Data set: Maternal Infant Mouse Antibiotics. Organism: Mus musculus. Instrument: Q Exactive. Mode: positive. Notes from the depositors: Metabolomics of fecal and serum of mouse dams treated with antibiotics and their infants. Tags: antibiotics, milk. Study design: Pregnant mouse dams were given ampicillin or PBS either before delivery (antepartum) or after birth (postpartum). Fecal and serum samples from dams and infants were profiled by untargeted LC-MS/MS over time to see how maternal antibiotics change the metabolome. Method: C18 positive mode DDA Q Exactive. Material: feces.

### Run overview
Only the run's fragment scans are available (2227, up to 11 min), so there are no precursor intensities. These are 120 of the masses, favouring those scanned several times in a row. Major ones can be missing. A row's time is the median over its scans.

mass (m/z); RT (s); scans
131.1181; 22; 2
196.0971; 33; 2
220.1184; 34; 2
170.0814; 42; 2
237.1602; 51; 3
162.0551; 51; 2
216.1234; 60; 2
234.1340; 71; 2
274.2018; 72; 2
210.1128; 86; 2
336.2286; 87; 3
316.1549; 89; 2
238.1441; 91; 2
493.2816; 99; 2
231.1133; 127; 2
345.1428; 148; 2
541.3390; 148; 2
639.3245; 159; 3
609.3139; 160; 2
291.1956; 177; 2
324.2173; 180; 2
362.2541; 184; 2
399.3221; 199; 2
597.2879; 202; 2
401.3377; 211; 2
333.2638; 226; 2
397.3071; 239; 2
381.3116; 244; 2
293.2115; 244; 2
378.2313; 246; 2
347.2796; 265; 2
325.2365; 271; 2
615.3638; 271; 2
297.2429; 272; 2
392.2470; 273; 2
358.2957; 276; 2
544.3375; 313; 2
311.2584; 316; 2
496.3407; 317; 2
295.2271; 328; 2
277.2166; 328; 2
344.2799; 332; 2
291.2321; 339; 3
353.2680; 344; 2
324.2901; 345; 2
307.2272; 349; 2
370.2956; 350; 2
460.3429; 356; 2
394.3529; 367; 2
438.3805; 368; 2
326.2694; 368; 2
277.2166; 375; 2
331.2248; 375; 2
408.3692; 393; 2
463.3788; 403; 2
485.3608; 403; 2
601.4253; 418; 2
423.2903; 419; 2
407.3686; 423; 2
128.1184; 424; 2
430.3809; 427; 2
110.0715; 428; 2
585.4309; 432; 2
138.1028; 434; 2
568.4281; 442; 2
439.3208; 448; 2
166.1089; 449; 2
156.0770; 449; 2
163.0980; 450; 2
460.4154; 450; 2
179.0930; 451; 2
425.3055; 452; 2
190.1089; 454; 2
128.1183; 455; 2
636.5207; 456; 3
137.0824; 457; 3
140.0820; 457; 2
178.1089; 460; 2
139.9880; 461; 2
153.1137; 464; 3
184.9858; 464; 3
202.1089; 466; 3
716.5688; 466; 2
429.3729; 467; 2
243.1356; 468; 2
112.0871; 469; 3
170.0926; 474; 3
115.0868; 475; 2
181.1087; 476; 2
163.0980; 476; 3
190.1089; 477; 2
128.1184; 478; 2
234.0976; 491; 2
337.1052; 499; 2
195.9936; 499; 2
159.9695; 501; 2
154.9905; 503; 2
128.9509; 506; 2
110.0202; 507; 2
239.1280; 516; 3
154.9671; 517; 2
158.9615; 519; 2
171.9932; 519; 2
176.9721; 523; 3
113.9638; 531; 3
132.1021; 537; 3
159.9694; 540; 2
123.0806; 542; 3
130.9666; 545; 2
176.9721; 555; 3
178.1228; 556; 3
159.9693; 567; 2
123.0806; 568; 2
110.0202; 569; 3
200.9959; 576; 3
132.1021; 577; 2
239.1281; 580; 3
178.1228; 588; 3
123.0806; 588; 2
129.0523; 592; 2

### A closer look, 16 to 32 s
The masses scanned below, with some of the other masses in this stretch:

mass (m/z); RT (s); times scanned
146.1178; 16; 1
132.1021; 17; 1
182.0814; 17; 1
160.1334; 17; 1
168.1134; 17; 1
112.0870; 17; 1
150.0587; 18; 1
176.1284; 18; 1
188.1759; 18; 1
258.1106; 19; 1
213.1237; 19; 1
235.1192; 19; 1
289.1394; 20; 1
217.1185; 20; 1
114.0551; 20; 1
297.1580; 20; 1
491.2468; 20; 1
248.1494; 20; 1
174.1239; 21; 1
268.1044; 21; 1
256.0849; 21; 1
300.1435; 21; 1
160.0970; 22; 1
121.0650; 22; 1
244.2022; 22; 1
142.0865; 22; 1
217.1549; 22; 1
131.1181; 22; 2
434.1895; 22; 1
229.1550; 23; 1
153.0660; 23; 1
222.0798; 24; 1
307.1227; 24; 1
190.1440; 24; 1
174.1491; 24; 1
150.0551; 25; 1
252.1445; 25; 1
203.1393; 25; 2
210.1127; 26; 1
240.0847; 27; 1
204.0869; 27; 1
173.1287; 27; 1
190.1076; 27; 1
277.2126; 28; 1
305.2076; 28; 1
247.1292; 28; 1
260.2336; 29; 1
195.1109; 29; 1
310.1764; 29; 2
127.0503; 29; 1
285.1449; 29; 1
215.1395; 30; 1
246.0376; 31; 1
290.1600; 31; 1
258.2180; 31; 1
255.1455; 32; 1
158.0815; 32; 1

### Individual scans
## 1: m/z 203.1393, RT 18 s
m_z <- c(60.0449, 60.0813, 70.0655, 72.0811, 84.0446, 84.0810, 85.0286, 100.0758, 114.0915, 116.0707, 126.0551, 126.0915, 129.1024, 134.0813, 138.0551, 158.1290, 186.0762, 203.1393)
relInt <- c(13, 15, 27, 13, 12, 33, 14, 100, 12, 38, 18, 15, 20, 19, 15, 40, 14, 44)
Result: The ion is C9H19N2O3+. Confidence 0.99.
Peak assignments:
60.0449: C2H6NO+
60.0813: C3H10N+
70.0655: C4H8N+
72.0811: C4H10N+
84.0446: C4H6NO+
84.0810: C5H10N+
85.0286: C4H5O2+
100.0758: C5H10NO+
114.0915: C6H12NO+ (loss of C3H7NO2)
116.0707: C5H10NO2+ (loss of C4H9NO)
126.0551: C6H8NO2+
126.0915: C7H12NO+ (loss of C2H7NO2)
129.1024: C6H13N2O+ (loss of C3H6O2)
134.0813: C5H12NO3+ (loss of C4H7N)
203.1393: precursor

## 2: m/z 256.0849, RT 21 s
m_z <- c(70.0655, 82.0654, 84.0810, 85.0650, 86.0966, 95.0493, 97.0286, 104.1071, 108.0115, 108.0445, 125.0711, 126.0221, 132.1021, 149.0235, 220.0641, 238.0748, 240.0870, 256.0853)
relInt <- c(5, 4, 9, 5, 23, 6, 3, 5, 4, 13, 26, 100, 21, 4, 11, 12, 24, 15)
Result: Tentatively CC(C)(CO)C(O)C(=O)NCCS(=O)(=O)O (C8H17NO6S, [M+H]+). Confidence 0.56. Class: Fatty Acyls.
Possible structures for C8H17NO6S [M+H]+ (probability):
CC(C)(CO)C(O)C(=O)NCCS(=O)(=O)O: 0.56
none of these: 0.44
Peak assignments:
70.0655: C4H8N+
84.0810: C5H10N+
85.0650: C5H9O+
86.0966: C5H12N+
95.0493: C6H7O+
104.1071: C5H14NO+
108.0115: C2H6NO2S+
108.0445: C6H6NO+
126.0221: C2H8NO3S+
132.1021: C6H14NO2+
220.0641: C8H14NO4S+ (loss of 2 H2O)
238.0748: C8H16NO5S+ (loss of H2O)
256.0853: precursor

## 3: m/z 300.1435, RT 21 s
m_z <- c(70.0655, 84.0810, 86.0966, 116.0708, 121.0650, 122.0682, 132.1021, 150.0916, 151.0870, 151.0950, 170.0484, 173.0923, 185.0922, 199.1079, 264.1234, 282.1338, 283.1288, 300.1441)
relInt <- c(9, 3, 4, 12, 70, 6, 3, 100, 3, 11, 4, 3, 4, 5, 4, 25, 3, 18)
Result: Likely formula C14H21NO6 ([M+H]+, ion C14H22NO6+). Confidence 0.98.
Possible structures for C14H21NO6 [M+H]+ (probability):
OCC1OC(O)(CNCCc2ccc(O)cc2)C(O)C1O (in silico): 0.07
O=C(CNCCc1ccc(O)cc1)C(O)C(O)C(O)CO (in silico): 0.07
none of these: 0.86
Peak assignments:
70.0655: C4H8N+
116.0708: C5H10NO2+
121.0650: C8H9O+
150.0916: C9H12NO+
264.1234: C14H18NO4+ (loss of 2 H2O)
282.1338: C14H20NO5+ (loss of H2O)
300.1441: precursor

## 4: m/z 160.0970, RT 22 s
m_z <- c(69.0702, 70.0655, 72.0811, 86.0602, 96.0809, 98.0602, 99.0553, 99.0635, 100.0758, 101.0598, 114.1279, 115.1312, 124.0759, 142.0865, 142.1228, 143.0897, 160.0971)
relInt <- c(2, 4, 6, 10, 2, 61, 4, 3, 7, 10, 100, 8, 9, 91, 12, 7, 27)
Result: Likely formula C7H13NO3 ([M+H]+, ion C7H14NO3+). Confidence 0.98. Class: Pyrrolidines.
Possible structures for C7H13NO3 [M+H]+ (probability):
1-(2,3-dihydroxypropyl)pyrrolidin-2-one, O=C1CCCN1CC(O)CO (in silico): 0.19
none of these: 0.81
Peak assignments:
70.0655: C4H8N+ (loss of C3H6O3)
72.0811: C4H10N+ (loss of C3H4O3)
86.0602: C4H8NO+ (loss of C3H6O2)
98.0602: C5H8NO+ (loss of C2H6O2)
100.0758: C5H10NO+ (loss of C2H4O2)
101.0598: C5H9O2+ (loss of C2H5NO)
124.0759: C7H10NO+ (loss of 2 H2O)
142.0865: C7H12NO2+ (loss of H2O)
160.0971: precursor

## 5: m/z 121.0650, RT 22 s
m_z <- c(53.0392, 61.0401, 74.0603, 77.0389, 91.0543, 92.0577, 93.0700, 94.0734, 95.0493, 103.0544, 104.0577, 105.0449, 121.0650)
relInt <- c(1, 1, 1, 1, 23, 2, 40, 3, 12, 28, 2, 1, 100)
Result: The ion is C8H9O+. Confidence 1.00.
Peak assignments:
91.0543: C7H7+ (loss of CH2O)
93.0700: C7H9+ (loss of CO)
95.0493: C6H7O+ (loss of C2H2)
103.0544: C8H7+ (loss of H2O)
121.0650: precursor

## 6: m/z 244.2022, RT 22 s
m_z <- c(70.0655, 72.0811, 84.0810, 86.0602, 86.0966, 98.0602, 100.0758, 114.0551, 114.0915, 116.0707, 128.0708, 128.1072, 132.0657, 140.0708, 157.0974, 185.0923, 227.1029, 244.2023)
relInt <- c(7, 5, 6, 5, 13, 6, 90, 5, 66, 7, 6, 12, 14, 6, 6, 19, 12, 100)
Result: The ion is C12H26N3O2+. Confidence 1.00. Class: Carboxylic acids and derivatives.
Peak assignments:
70.0655: C4H8N+
72.0811: C4H10N+
84.0810: C5H10N+
86.0602: C4H8NO+
86.0966: C5H12N+
98.0602: C5H8NO+
100.0758: C5H10NO+
114.0551: C5H8NO2+
114.0915: C6H12NO+
116.0707: C5H10NO2+
128.0708: C6H10NO2+
128.1072: C7H14NO+
157.0974: C7H13N2O2+ (loss of C5H13N)
244.2023: precursor

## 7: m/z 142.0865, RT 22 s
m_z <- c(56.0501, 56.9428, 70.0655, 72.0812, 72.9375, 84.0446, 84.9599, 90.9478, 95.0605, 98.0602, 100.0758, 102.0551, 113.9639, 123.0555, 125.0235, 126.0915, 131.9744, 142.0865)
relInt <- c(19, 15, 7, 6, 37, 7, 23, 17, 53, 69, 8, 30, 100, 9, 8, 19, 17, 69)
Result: Best ion formula, uncertain: C7H12NO2+. May be an in-source fragment. Some main peaks are unassigned, so the spectrum may be mixed.

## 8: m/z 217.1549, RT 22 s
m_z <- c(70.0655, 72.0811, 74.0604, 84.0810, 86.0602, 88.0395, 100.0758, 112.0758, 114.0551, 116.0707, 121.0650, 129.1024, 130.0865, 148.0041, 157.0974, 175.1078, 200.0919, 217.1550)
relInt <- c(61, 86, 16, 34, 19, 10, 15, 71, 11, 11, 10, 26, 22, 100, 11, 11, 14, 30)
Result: Likely formula C10H20N2O3 ([M+H]+, ion C10H21N2O3+). Confidence 0.93. Class: Carboxylic acids and derivatives.
Peak assignments:
70.0655: C4H8N+
72.0811: C4H10N+
74.0604: C3H8NO+
84.0810: C5H10N+
86.0602: C4H8NO+
88.0395: C3H6NO2+
100.0758: C5H10NO+
112.0758: C6H10NO+
114.0551: C5H8NO2+
116.0707: C5H10NO2+
121.0650: C8H9O+
129.1024: C6H13N2O+ (loss of C4H8O2)
130.0865: C6H12NO2+ (loss of C4H9NO)
157.0974: C7H13N2O2+ (loss of C3H8O)
175.1078: C7H15N2O3+ (loss of C3H6)
217.1550: precursor

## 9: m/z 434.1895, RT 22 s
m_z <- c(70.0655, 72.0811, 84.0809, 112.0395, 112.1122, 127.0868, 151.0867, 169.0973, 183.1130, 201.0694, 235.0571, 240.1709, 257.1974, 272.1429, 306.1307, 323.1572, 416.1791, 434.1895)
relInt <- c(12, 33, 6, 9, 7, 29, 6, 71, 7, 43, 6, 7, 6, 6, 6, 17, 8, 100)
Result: Likely formula C17H31N5O4S2 ([M+H]+, ion C17H32N5O4S2+). Confidence 0.87. Class: Carboxylic acids and derivatives.
Peak assignments:
70.0655: C4H8N+
72.0811: C4H10N+
84.0809: C5H10N+
112.0395: C5H6NO2+
112.1122: C7H14N+
127.0868: C6H11N2O+
151.0867: C8H11N2O+
169.0973: C8H13N2O2+
183.1130: C9H15N2O2+
240.1709: C12H22N3O2+
257.1974: C12H25N4O2+
272.1429: C12H22N3O2S+
306.1307: C12H24N3O2S2+
323.1572: C12H27N4O2S2+
416.1791: C17H30N5O3S2+ (loss of H2O)
434.1895: precursor

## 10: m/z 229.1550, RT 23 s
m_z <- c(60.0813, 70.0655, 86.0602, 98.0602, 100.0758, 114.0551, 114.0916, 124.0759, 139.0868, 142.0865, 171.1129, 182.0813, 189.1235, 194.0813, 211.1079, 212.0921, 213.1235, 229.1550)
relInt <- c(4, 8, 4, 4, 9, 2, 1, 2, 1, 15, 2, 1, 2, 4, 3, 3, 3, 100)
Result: Likely Tmap, CC(C(=O)N1CCCC1C(=O)[O-])[N+](C)(C)C (C11H21N2O3, [M]+). Confidence 0.75.
Possible structures for C11H20N2O3 [M]+ (probability):
Tmap, CC(C(=O)N1CCCC1C(=O)[O-])[N+](C)(C)C: 0.75
none of these: 0.25
Peak assignments:
60.0813: C3H10N+ protonated trimethylamine
70.0655: C4H8N+ pyrrolinium (proline/pyrrolidine immonium)
86.0602: C4H8NO+
98.0602: C5H8NO+
100.0758: C5H10NO+
114.0551: C5H8NO2+
114.0916: C6H12NO+
124.0759: C7H10NO+
139.0868: C7H11N2O+ (loss of C4H10O2)
142.0865: C7H12NO2+ (loss of C4H9NO)
171.1129: C8H15N2O2+ (loss of C3H6O)
189.1235: C8H17N2O3+ (loss of C3H4)
213.1235: C10H17N2O3+ (loss of CH4)
229.1550: precursor

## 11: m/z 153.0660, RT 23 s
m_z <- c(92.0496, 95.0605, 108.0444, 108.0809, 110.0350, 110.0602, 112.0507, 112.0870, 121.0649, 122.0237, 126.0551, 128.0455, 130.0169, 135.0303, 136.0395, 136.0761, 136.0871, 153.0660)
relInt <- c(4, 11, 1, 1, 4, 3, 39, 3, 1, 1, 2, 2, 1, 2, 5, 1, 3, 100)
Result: The ion is C7H9N2O2+.

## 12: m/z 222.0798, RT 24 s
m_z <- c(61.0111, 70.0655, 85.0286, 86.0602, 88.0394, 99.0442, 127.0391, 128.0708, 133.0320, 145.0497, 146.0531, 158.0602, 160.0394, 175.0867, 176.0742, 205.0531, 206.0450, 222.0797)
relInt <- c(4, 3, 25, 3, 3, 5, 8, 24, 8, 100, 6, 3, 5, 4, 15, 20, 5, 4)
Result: Best ion formula, uncertain: C8H16NO4S+. Confidence 0.70.
Peak assignments:
85.0286: C4H5O2+
99.0442: C5H7O2+
127.0391: C6H7O3+
128.0708: C6H10NO2+ (loss of C2H6O2S)
133.0320: C5H9O2S+ (loss of C3H7NO2)
145.0497: C6H9O4+ (loss of C2H7NS)
176.0742: C7H14NO2S+ (loss of CH2O2)
205.0531: C8H13O4S+ (loss of NH3)
222.0797: precursor

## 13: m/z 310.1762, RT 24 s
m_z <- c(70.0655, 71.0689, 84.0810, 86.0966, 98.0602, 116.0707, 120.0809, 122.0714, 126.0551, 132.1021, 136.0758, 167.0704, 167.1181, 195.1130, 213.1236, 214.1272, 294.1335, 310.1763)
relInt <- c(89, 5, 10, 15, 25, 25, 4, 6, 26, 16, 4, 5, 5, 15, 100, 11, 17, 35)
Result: [M+H]+ of C15H23N3O4; probably Pro-Pro-Pro, O=C(O)C1CCCN1C(=O)C1CCCN1C(=O)C1CCCN1 or a near isomer. Confidence 0.76. Class: Polypeptides.
Peak assignments:
70.0655: C4H8N+
84.0810: C5H10N+
86.0966: C5H12N+
98.0602: C5H8NO+
116.0707: C5H10NO2+
122.0714: C6H8N3+
126.0551: C6H8NO2+
132.1021: C6H14NO2+
136.0758: C8H10NO+
167.0704: C9H11O3+
167.1181: C9H15N2O+
195.1130: C10H15N2O2+
213.1236: C10H17N2O3+ (loss of C5H7NO)
310.1763: precursor

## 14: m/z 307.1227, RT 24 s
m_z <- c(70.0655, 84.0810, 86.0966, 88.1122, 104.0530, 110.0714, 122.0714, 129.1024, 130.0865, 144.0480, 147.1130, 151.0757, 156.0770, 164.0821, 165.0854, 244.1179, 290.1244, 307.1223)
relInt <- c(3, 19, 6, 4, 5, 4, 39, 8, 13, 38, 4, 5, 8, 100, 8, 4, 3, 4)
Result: Likely formula C14H19N4O2S ([M]+, ion C14H19N4O2S+). Confidence 0.86.
Possible structures for C14H19N4O2S [M]+ (probability):
CC(=O)Nc1nc(C)ncc1C[n+]1csc(CCO)c1C (in silico): 0.16
CC(=O)OCCc1sc[n+](Cc2cnc(C)nc2N)c1C: 0.08
CC(=O)Nc1ccc(C[n+]2csc(CCO)c2C)c(N)n1: 0.05
none of these: 0.71
Peak assignments:
84.0810: C5H10N+
86.0966: C5H12N+
104.0530: C4H10NS+
110.0714: C5H8N3+
122.0714: C6H8N3+
129.1024: C6H13N2O+
130.0865: C6H12NO2+
144.0480: C6H10NOS+
151.0757: C9H11O2+
156.0770: C6H10N3O2+
164.0821: C8H10N3O+
307.1223: precursor

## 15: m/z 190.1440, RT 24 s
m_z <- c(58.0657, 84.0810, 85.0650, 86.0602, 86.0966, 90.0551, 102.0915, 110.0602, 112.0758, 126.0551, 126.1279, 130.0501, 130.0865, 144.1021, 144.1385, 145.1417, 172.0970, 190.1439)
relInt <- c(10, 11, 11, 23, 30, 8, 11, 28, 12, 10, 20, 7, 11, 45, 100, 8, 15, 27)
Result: Likely formula C9H19NO3 ([M+H]+, ion C9H20NO3+). Confidence 0.99. Class: Carboxylic acids and derivatives.
Possible structures for C9H19NO3 [M+H]+ (probability):
CCC(C)C(NC(C)CO)C(=O)O: 0.10
none of these: 0.90
Peak assignments:
58.0657: C3H8N+
84.0810: C5H10N+
85.0650: C5H9O+
86.0602: C4H8NO+
86.0966: C5H12N+
90.0551: C3H8NO2+
102.0915: C5H12NO+ (loss of C4H8O2)
110.0602: C6H8NO+
112.0758: C6H10NO+
126.1279: C8H16N+ (loss of CH2O2 + H2O)
130.0865: C6H12NO2+ (loss of C3H8O)
144.1021: C7H14NO2+ (loss of C2H6O)
144.1385: C8H18NO+ (loss of CH2O2)
190.1439: precursor

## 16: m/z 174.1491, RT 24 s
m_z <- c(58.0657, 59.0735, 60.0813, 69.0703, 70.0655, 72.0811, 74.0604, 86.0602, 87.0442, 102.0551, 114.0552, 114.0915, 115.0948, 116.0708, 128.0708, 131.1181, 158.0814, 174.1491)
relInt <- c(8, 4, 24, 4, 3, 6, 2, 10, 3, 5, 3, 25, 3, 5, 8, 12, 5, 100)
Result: The ion is C9H20NO2+. Confidence 1.00.
Peak assignments:
58.0657: C3H8N+
60.0813: C3H10N+
69.0703: C5H9+
70.0655: C4H8N+
72.0811: C4H10N+
74.0604: C3H8NO+
86.0602: C4H8NO+ (loss of C5H12O)
87.0442: C4H7O2+ (loss of C5H13N)
102.0551: C4H8NO2+ (loss of C5H12)
114.0915: C6H12NO+ (loss of C3H8O)
116.0708: C5H10NO2+ (loss of C4H10)
174.1491: precursor

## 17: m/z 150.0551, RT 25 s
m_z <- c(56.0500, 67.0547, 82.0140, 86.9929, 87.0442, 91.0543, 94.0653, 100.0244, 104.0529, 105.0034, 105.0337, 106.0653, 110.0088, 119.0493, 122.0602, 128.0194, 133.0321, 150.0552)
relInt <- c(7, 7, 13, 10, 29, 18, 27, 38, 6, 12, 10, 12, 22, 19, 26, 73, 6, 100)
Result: Best ion formula, uncertain: C8H8NO2+.

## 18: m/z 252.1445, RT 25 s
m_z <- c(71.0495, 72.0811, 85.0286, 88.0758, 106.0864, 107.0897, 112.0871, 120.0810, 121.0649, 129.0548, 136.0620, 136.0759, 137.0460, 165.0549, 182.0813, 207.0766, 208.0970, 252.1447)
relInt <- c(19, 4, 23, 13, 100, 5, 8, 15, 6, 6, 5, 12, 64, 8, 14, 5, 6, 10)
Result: Likely formula C10H21NO6 ([M+H]+, ion C10H22NO6+). Confidence 0.90. Class: Organooxygen compounds.
Peak assignments:
71.0495: C4H7O+
72.0811: C4H10N+
85.0286: C4H5O2+
88.0758: C4H10NO+
106.0864: C4H12NO2+
120.0810: C8H10N+
121.0649: C8H9O+
129.0548: C6H9O3+
136.0759: C8H10NO+
182.0813: C9H12NO3+
252.1447: precursor

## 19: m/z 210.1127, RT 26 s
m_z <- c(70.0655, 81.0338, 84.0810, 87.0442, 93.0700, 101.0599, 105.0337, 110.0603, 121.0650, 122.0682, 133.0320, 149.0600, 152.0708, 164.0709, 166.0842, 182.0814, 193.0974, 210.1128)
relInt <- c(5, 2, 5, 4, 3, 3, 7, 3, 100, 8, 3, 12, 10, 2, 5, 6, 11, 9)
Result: Likely formula C11H15NO3 ([M+H]+, ion C11H16NO3+). Confidence 0.72.
Peak assignments:
70.0655: C4H8N+
84.0810: C5H10N+
105.0337: C7H5O+
121.0650: C8H9O+ (loss of C3H7NO2)
149.0600: C9H9O2+ (loss of C2H7NO)
152.0708: C8H10NO2+ (loss of C3H6O)
182.0814: C9H12NO3+ (loss of C2H4)
210.1128: precursor

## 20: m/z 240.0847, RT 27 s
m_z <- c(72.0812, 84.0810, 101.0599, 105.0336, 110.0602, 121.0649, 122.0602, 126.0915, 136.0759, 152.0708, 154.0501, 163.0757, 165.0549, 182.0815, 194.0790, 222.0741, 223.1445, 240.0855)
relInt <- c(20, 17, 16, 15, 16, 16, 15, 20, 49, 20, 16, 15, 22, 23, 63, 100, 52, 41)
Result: Likely formula C9H15NO5 ([M+Na]+, ion C9H15NNaO5+). Confidence 0.79.
Peak assignments:
72.0812: C4H10N+
84.0810: C5H10N+
101.0599: C5H9O2+
105.0336: C7H5O+
110.0602: C6H8NO+
121.0649: C8H9O+
122.0602: C7H8NO+
126.0915: C7H12NO+
136.0759: C8H10NO+
152.0708: C8H10NO2+
154.0501: C7H8NO3+
165.0549: C9H9O3+
182.0815: C9H12NO3+
194.0790: C8H13NNaO3+ (loss of CH2O2)
222.0741: C9H13NNaO4+ (loss of H2O)
240.0855: precursor

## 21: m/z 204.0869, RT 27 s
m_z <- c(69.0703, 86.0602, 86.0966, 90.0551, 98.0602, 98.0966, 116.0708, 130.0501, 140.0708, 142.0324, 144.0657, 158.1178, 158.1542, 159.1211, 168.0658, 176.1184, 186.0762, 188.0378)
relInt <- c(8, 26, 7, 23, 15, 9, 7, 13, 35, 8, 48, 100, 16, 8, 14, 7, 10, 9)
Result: Likely formula C8H13NO5 ([M+H]+, ion C8H14NO5+). Confidence 0.98. Class: Carboxylic acids and derivatives.
Peak assignments:
69.0703: C5H9+
86.0602: C4H8NO+
86.0966: C5H12N+
90.0551: C3H8NO2+
98.0602: C5H8NO+
98.0966: C6H12N+
116.0708: C5H10NO2+ (loss of C3H4O3)
130.0501: C5H8NO3+ (loss of C3H6O2)
140.0708: C7H10NO2+ (loss of CH2O2 + H2O)
144.0657: C6H10NO3+ (loss of C2H4O2)
168.0658: C8H10NO3+ (loss of 2 H2O)
186.0762: C8H12NO4+ (loss of H2O)

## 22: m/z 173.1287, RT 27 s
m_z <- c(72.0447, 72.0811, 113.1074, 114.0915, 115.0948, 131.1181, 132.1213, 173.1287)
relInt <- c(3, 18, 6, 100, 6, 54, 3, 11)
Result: Level 2: N-(4-acetamidobutyl)acetamide | C8H16N2O2 | [M+H]+ | CC(=O)NCCCCNC(C)=O. Class: Carboxylic acids and derivatives.
Peak assignments:
72.0447: C3H6NO+
72.0811: C4H10N+
113.1074: C6H13N2+ (loss of C2H4O2)
114.0915: C6H12NO+ (piece *CCCCNC(C)=O)
131.1181: C6H15N2O+ (loss of C2H2O)
173.1287: precursor

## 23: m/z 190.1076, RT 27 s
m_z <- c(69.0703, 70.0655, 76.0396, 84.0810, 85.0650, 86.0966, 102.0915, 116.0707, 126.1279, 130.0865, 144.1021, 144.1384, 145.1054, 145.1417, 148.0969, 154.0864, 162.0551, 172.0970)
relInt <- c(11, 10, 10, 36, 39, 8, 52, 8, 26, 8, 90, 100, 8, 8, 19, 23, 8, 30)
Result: The ion is C8H16NO4+. Confidence 1.00. Class: Carboxylic acids and derivatives.
Peak assignments:
69.0703: C5H9+
70.0655: C4H8N+
76.0396: C2H6NO2+
84.0810: C5H10N+
85.0650: C5H9O+
86.0966: C5H12N+
102.0915: C5H12NO+ (loss of C3H4O3)
116.0707: C5H10NO2+ (loss of C3H6O2)
130.0865: C6H12NO2+ (loss of C2H4O2)
144.1021: C7H14NO2+ (loss of CH2O2)
148.0969: C6H14NO3+ (loss of C2H2O)
154.0864: C8H12NO2+ (loss of 2 H2O)
172.0970: C8H14NO3+ (loss of H2O)

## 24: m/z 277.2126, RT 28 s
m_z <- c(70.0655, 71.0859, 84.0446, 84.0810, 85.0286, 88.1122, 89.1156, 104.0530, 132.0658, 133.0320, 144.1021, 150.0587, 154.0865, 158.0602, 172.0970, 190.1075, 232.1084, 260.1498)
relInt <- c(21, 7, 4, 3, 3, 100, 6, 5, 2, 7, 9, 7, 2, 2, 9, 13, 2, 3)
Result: Low-mass fragments fit 144.1021 C7H14NO2+, 88.1122 C5H14N+, 71.0859 C5H11+, 70.0655 C4H8N+. Commonly read as 70.0655 (proline immonium), though other structures fit. Tentative formulas, best first: C13H29N2O4+, score 0.38.

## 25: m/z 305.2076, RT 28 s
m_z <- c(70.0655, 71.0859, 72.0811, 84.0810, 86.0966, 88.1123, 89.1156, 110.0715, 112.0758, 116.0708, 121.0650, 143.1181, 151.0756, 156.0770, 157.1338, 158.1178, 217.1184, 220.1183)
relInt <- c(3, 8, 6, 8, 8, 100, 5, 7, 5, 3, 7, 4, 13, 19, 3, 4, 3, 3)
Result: Low-mass fragments fit 110.0715 C5H8N3+, 88.1123 C5H14N+, 86.0966 C5H12N+, 84.0810 C5H10N+, 72.0811 C4H10N+, 71.0859 C5H11+. Tentative formulas, best first: C14H29N2O5+, score 0.25.

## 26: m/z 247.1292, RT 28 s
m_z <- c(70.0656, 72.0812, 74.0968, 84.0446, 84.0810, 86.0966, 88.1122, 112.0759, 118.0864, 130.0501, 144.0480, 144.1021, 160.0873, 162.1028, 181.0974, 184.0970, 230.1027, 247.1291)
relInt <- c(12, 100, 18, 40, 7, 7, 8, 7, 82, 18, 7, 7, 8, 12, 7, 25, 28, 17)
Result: Tentatively gamma-glutamylvaline, CC(C)C(NC(=O)CCC(N)C(=O)O)C(=O)O (C10H18N2O5, [M+H]+). Confidence 0.66. Class: Carboxylic acids and derivatives.
Possible structures for C10H18N2O5 [M+H]+ (probability):
gamma-glutamylvaline, CC(C)C(NC(=O)CCC(N)C(=O)O)C(=O)O: 0.66
2-amino-5-[[(1S)-1-carboxybutyl]amino]-5-oxopentanoic acid, CCCC(NC(=O)CCC(N)C(=O)O)C(=O)O: 0.04
none of these: 0.30
Peak assignments:
70.0656: C4H8N+
72.0812: C4H10N+
74.0968: C4H12N+
84.0446: C4H6NO+
84.0810: C5H10N+
86.0966: C5H12N+
88.1122: C5H14N+
112.0759: C6H10NO+
118.0864: C5H12NO2+
130.0501: C5H8NO3+
144.1021: C7H14NO2+
181.0974: C9H13N2O2+
184.0970: C9H14NO3+ (loss of CH5NO2)
230.1027: C10H16NO5+ (loss of NH3)
247.1291: precursor

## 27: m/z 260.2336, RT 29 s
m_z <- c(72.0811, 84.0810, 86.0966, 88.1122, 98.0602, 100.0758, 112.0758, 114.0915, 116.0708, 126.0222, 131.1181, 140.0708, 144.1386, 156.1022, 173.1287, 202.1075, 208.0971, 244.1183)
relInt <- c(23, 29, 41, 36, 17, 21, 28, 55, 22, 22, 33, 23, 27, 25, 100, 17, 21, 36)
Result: Low-mass fragments fit 173.1287 C8H17N2O2+, 144.1386 C8H18NO+, 131.1181 C6H15N2O+, 116.0708 C5H10NO2+, 114.0915 C6H12NO+, 100.0758 C5H10NO+, 88.1122 C5H14N+, 86.0966 C5H12N+, 84.0810 C5H10N+, 72.0811 C4H10N+. Commonly read as 86.0966 (leucine or isoleucine immonium), 84.0810 (lysine or pipecolate immonium), though other structures fit. Tentative formulas, best first: C13H30N3O2+, score 0.23.

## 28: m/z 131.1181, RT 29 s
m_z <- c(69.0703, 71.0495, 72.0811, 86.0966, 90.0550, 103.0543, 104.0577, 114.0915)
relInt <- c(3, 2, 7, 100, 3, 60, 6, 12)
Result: The ion is C6H15N2O+. Confidence 0.98. Class: Carboxylic acids and derivatives. May be an in-source fragment.
Peak assignments:
72.0811: C4H10N+ (loss of C2H5NO)
86.0966: C5H12N+ (loss of CH3NO)
114.0915: C6H12NO+ (loss of NH3)

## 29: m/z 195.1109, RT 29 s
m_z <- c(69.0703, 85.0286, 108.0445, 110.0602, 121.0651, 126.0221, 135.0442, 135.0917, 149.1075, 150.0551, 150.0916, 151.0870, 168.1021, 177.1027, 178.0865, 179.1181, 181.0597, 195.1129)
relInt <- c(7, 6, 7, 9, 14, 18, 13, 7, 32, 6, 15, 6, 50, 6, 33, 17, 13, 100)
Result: Appears at about the same time as scan 22, and together they fit one molecule, C8H16N2O2, as [M+H]+ there and [M+Na]+ here. From this scan alone: Low-mass fragments fit 151.0870 C8H11N2O+, 135.0917 C8H11N2+, 85.0286 C4H5O2+, 69.0703 C5H9+.

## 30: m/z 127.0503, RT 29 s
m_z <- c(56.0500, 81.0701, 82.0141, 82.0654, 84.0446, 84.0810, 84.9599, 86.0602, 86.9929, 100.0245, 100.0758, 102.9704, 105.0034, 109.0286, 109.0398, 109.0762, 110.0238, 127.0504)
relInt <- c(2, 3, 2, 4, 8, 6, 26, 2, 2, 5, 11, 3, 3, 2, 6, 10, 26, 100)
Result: Likely Thymine, Cc1cnc(O)nc1O (C5H6N2O2, [M+H]+).

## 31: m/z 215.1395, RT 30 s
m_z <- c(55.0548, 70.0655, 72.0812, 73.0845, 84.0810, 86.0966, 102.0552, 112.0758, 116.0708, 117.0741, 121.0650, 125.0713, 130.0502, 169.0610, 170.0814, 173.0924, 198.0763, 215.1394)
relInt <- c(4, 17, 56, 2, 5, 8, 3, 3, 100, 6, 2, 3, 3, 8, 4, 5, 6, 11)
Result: C10H18N2O3, seen as [M+H]+. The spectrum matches Valylproline, CC(C)C(N)C(=O)N1CCCC1C(=O)O (MSI level 2). A positional isomer or stereoisomer could give the same spectrum. Class: Organic acids and derivatives > Carboxylic acids and derivatives.
Peak assignments:
55.0548: C4H7+
70.0655: C4H8N+ pyrrolinium (proline/pyrrolidine immonium)
72.0812: C4H10N+ valine immonium
84.0810: C5H10N+
86.0966: C5H12N+
116.0708: C5H10NO2+ (piece *N1CCCC1C(=O)O)
125.0713: C6H9N2O+ (loss of C4H10O2)
170.0814: C8H12NO3+ (loss of C2H7N)
215.1394: precursor

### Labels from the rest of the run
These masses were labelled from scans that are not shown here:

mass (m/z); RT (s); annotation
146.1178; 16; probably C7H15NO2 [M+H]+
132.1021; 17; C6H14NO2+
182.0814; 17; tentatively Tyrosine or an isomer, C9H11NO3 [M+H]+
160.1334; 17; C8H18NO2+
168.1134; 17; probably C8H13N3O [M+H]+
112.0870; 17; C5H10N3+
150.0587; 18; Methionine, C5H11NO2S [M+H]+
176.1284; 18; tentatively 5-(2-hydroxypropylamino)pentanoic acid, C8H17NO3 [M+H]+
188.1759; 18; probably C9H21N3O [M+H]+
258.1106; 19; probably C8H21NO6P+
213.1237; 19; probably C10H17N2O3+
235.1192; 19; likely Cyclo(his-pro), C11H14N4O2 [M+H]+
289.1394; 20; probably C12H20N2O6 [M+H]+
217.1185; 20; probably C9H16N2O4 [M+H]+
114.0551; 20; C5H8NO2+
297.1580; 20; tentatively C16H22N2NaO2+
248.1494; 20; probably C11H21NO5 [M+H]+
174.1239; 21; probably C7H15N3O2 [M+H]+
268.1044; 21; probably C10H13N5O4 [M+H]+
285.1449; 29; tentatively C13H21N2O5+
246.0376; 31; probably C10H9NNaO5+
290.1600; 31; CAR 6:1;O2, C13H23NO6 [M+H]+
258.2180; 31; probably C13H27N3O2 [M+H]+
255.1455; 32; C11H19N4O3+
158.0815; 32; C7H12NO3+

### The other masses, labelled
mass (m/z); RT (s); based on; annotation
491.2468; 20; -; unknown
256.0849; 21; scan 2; tentatively CC(C)(CO)C(O)C(=O)NCCS(=O)(=O)O, C8H17NO6S [M+H]+
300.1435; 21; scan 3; probably C14H21NO6 [M+H]+
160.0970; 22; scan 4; probably C7H13NO3 [M+H]+
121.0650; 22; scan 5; C8H9O+
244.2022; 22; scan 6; C12H26N3O2+
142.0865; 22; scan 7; tentatively C7H12NO2+ (the spectrum may be mixed)
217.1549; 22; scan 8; probably C10H20N2O3 [M+H]+
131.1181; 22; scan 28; C6H15N2O+
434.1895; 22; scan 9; probably C17H31N5O4S2 [M+H]+
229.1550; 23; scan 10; likely Tmap, C11H21N2O3 [M]+
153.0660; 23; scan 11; probably C7H9N2O2+
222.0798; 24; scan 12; tentatively C8H16NO4S+
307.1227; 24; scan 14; probably C14H19N4O2S [M]+
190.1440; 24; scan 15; probably C9H19NO3 [M+H]+
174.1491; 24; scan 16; C9H20NO2+
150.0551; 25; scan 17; tentatively C8H8NO2+
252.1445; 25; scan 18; probably C10H21NO6 [M+H]+
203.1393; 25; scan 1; C9H19N2O3+
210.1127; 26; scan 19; probably C11H15NO3 [M+H]+
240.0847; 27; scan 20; probably C9H15NO5 [M+Na]+
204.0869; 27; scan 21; probably C8H13NO5 [M+H]+
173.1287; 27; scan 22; putatively N-(4-acetamidobutyl)acetamide, C8H16N2O2 [M+H]+
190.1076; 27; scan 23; C8H16NO4+
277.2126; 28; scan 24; unknown
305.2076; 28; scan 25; unknown
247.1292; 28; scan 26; tentatively gamma-glutamylvaline, C10H18N2O5 [M+H]+
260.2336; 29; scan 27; unknown
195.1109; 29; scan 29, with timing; probably [M+Na]+ of the molecule that gives 173.1287 (putatively N-(4-acetamidobutyl)acetamide)
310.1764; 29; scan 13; likely Pro-Pro-Pro or an isomer, C15H23N3O4 [M+H]+
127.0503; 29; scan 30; likely Thymine, C5H6N2O2 [M+H]+
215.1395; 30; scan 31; putatively Valylproline, C10H18N2O3 [M+H]+

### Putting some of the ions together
- At 27 s, 2 masses probably come from one molecule, putatively N-(4-acetamidobutyl)acetamide (C8H16N2O2): 173.1287 [M+H]+ and 195.1109 [M+Na]+.